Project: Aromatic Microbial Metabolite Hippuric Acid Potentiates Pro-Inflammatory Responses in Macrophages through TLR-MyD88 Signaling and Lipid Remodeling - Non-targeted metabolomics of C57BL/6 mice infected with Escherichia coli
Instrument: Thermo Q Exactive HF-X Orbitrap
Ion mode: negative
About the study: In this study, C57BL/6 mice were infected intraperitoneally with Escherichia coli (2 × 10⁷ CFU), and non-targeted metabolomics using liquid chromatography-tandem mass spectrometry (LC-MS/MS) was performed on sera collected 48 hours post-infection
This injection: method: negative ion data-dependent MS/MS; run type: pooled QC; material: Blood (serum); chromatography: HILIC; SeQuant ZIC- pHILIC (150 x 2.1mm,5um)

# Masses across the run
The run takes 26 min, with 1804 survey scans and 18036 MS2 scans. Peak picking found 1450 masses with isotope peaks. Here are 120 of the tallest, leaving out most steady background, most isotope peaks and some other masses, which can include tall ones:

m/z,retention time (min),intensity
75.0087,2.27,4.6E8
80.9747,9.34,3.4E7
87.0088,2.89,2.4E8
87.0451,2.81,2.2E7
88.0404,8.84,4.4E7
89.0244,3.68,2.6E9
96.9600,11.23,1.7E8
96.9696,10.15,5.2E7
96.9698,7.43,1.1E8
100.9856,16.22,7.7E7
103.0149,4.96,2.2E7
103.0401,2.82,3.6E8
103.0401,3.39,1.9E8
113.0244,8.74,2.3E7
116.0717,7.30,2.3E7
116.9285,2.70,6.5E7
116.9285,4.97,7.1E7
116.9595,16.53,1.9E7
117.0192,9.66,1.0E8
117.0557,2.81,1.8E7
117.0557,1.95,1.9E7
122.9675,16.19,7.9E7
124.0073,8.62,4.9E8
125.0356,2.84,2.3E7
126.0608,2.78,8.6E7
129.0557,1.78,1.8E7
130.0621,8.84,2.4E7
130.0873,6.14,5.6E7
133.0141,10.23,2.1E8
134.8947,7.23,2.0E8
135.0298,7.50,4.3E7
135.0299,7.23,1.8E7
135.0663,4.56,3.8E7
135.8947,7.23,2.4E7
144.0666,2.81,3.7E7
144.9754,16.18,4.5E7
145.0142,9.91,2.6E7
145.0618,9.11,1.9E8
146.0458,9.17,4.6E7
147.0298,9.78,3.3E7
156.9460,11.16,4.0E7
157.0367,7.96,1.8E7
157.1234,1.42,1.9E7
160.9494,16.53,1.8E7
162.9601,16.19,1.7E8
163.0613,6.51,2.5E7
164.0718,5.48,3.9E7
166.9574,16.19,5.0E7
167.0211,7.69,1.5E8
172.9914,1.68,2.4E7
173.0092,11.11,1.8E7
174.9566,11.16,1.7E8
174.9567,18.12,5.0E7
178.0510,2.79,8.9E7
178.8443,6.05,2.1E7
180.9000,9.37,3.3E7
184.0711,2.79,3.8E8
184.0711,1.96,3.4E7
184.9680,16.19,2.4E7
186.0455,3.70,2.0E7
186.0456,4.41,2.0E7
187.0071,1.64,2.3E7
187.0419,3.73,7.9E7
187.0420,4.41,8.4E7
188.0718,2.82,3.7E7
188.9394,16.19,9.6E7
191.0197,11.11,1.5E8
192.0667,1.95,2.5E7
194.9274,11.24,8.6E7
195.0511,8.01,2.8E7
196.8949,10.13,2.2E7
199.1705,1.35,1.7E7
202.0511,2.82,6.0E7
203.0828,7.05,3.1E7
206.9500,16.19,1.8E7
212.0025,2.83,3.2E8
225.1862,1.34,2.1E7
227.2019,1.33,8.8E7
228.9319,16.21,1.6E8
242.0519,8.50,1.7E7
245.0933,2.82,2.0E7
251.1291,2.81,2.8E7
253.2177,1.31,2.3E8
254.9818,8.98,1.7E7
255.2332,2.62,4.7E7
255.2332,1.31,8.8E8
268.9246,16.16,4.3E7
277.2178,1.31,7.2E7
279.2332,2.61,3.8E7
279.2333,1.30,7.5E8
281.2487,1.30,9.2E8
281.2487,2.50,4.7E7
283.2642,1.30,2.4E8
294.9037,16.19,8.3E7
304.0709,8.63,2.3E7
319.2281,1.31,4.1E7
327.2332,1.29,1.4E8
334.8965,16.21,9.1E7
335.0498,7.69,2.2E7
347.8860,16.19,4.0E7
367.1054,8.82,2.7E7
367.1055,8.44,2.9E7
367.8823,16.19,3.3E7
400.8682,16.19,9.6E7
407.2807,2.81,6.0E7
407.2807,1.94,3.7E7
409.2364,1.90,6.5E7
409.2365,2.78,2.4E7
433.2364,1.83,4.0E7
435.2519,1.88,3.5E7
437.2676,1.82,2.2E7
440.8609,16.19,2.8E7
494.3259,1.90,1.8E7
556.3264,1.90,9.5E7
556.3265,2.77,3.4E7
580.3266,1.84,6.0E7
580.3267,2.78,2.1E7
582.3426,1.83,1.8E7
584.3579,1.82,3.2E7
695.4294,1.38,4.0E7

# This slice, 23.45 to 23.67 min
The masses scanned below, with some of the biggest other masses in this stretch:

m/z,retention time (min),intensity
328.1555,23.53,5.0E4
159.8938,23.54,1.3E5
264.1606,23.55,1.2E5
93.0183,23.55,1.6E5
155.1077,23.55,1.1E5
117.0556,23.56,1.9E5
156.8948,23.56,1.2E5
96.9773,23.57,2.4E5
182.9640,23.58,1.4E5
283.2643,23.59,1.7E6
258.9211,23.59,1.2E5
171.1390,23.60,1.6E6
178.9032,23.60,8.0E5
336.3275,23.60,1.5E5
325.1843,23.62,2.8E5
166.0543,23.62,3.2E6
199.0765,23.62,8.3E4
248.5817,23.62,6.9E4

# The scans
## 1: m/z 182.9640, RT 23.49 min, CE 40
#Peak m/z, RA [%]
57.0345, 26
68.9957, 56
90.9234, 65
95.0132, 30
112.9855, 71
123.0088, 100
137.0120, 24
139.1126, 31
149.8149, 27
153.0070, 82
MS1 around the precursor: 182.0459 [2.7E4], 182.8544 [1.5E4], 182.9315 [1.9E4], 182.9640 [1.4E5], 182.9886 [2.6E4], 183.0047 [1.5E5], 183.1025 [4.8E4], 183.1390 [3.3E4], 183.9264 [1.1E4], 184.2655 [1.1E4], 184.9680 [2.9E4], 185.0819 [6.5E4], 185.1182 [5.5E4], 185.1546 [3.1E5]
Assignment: Unassigned. The spectrum may be mixed.

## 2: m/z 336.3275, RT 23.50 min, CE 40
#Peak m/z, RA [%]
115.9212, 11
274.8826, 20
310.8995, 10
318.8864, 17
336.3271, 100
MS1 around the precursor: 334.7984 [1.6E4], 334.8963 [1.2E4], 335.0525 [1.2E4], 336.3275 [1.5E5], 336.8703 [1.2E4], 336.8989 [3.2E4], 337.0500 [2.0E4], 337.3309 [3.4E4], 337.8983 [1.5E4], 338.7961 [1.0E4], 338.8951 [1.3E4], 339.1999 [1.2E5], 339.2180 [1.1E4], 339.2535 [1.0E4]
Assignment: Tentative composition C22H42NO-.

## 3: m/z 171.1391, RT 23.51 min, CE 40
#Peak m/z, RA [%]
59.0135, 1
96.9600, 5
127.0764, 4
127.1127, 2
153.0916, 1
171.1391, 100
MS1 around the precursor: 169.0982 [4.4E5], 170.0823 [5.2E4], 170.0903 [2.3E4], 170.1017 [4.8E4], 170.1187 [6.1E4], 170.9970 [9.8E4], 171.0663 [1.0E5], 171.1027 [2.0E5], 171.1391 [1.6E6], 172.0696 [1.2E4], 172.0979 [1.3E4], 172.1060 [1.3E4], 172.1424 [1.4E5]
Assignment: C10H19O2-; most likely C10H20O2 as [M-H]-. No structure assigned.
Peaks:
- m/z 171.1391 precursor
- m/z 127.1127 C8H15O- (C2H4O lost)
- m/z 127.0764 C7H11O2- (C3H8 lost)
- m/z 59.0135 C2H3O2-

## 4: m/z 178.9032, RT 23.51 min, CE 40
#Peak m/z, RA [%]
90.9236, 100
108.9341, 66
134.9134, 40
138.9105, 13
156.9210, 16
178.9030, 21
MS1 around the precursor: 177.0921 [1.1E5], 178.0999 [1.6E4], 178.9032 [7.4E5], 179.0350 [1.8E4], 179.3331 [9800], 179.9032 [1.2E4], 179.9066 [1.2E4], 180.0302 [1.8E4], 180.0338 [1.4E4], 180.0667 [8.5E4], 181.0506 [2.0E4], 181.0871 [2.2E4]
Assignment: Likely inorganic or metal-containing ion.

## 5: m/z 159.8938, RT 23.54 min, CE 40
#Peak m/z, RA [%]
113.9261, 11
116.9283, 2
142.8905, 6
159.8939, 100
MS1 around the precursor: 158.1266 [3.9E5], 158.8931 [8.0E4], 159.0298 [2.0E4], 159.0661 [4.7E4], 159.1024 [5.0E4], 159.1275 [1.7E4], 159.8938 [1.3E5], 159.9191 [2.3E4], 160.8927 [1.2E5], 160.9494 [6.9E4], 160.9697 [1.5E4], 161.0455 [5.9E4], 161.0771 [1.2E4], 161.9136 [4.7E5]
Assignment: Likely inorganic or metal-containing ion.

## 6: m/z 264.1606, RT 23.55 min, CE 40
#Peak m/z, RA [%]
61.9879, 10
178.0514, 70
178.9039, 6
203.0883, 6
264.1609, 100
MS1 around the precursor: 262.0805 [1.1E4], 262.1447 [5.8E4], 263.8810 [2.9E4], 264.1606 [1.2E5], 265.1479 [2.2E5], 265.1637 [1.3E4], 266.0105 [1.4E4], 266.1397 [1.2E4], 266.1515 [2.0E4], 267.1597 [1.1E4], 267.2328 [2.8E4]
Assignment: Tentative composition C15H22NO3-.
Peaks:
- m/z 264.1609 precursor
- m/z 178.0514 C9H8NO3- (C6H14 lost)

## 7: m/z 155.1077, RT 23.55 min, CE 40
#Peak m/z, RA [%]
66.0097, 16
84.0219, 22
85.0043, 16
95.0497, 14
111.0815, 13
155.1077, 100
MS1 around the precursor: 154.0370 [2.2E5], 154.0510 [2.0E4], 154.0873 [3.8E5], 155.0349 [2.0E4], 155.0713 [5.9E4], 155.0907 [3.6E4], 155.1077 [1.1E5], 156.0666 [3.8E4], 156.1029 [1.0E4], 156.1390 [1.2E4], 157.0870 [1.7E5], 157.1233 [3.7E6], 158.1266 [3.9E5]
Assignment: C9H15O2-; most likely C9H16O2 as [M-H]-. No structure assigned. The spectrum may be mixed.
Peaks:
- m/z 155.1077 precursor
- m/z 111.0815 C7H11O- (C2H4O lost)
- m/z 95.0497 C6H7O- (C3H8O lost)

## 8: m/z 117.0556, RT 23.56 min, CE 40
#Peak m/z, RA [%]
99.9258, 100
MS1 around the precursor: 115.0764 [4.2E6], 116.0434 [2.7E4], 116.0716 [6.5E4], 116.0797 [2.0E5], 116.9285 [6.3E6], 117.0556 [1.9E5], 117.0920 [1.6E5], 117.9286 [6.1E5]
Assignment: Tentative composition C5H9O3-. This scan alone may not settle the call. The spectrum may be mixed.

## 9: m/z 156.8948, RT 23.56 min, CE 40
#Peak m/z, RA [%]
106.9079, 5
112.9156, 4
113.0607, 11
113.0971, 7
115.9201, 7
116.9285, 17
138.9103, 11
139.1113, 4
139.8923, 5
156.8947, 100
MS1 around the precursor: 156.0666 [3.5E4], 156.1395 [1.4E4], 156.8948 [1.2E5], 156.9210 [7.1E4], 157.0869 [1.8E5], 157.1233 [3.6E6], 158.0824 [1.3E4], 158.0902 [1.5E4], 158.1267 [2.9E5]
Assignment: Likely inorganic or metal-containing ion. The spectrum may be mixed.

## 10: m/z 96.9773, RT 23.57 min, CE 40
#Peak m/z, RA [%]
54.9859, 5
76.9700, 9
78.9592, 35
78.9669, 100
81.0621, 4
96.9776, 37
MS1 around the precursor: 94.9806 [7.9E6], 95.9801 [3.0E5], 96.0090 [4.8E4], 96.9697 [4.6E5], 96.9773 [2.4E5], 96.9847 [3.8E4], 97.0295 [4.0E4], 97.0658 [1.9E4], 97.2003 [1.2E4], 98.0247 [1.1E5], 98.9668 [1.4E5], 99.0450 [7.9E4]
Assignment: Likely inorganic or metal-containing ion. The spectrum may be mixed.

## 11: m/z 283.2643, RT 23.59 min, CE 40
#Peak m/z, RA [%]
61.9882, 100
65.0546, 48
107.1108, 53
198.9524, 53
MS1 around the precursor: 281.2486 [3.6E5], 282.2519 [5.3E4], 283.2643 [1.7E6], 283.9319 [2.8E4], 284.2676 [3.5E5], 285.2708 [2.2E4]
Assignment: Tentative composition C18H35O2-. Much of the strong signal is not assigned to this ion.

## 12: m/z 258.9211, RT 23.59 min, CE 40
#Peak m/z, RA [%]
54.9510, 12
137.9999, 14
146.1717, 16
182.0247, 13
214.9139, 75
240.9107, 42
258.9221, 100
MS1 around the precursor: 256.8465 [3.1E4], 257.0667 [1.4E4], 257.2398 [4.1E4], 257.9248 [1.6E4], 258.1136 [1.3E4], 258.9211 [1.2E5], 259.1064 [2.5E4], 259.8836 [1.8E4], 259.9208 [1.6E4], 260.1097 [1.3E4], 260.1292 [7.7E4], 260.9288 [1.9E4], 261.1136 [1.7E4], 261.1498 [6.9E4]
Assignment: Likely inorganic or metal-containing ion.

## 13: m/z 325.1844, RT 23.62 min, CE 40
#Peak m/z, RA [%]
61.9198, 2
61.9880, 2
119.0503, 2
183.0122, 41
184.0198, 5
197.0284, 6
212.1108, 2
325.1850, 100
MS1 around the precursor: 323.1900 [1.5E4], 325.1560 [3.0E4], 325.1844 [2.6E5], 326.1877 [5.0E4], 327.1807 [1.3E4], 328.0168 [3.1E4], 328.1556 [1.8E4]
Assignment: [M-H]- of C18H30O3S; a weak lead is 4-dodecan-6-ylbenzenesulfonic acid, CCCCCCC(CCCCC)c1ccc(S(=O)(=O)O)cc1 or something close to it. Likely class: Benzene and substituted derivatives.
Peaks:
- m/z 325.1850 precursor
- m/z 197.0284 C9H9O3S-
- m/z 184.0198 C8H8O3S-•
- m/z 183.0122 C8H7O3S-
- m/z 119.0503 C8H7O-

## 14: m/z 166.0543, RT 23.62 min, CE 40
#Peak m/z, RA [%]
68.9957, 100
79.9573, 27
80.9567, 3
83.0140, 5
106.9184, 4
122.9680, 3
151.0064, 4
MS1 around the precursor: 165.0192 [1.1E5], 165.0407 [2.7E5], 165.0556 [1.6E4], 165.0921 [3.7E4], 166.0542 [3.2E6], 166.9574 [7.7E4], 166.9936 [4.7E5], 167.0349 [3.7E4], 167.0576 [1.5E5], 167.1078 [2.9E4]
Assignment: Tentative composition C5H12NO3S-. This scan alone may not settle the call. Much of the strong signal is not assigned to this ion.

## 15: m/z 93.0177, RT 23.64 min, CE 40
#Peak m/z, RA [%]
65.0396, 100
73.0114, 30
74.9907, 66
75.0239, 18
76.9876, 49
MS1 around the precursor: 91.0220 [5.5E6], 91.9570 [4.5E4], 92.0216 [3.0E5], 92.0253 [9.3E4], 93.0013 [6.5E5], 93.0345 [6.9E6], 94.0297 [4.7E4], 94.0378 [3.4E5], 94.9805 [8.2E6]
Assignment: Unknown. The spectrum may be mixed.

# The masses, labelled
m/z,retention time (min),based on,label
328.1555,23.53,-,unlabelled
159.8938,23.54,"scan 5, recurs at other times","probably an inorganic or metal-containing ion (perhaps background, or a peak's tail)"
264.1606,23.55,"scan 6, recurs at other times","tentatively C15H22NO3- (perhaps background, or a peak's tail)"
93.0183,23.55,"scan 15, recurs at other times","unlabelled (perhaps background, or a peak's tail)"
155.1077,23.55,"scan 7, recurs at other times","probably C9H16O2 [M-H]- (the spectrum may be mixed) (perhaps background, or a peak's tail)"
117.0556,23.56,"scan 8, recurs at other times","tentatively C5H9O3- (the spectrum may be mixed) (perhaps background, or a peak's tail)"
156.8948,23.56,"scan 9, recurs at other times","probably an inorganic or metal-containing ion (perhaps background, or a peak's tail)"
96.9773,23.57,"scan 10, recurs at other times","probably an inorganic or metal-containing ion (perhaps background, or a peak's tail)"
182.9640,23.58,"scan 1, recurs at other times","unlabelled (perhaps background, or a peak's tail)"
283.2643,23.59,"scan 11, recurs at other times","tentatively C18H35O2- (the spectrum may be mixed) (perhaps background, or a peak's tail)"
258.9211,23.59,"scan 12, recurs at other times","probably an inorganic or metal-containing ion (perhaps background, or a peak's tail)"
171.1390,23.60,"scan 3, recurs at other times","probably C10H20O2 [M-H]- (perhaps background, or a peak's tail)"
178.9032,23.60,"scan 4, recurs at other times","probably an inorganic or metal-containing ion (perhaps background, or a peak's tail)"
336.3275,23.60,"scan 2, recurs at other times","tentatively C22H42NO- (perhaps background, or a peak's tail)"
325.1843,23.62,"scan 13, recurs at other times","tentatively 4-dodecan-6-ylbenzenesulfonic acid or an isomer, C18H30O3S [M-H]-, usually a lab contaminant (perhaps background, or a peak's tail)"
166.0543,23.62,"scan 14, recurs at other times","tentatively C5H12NO3S- (the spectrum may be mixed) (perhaps background, or a peak's tail)"
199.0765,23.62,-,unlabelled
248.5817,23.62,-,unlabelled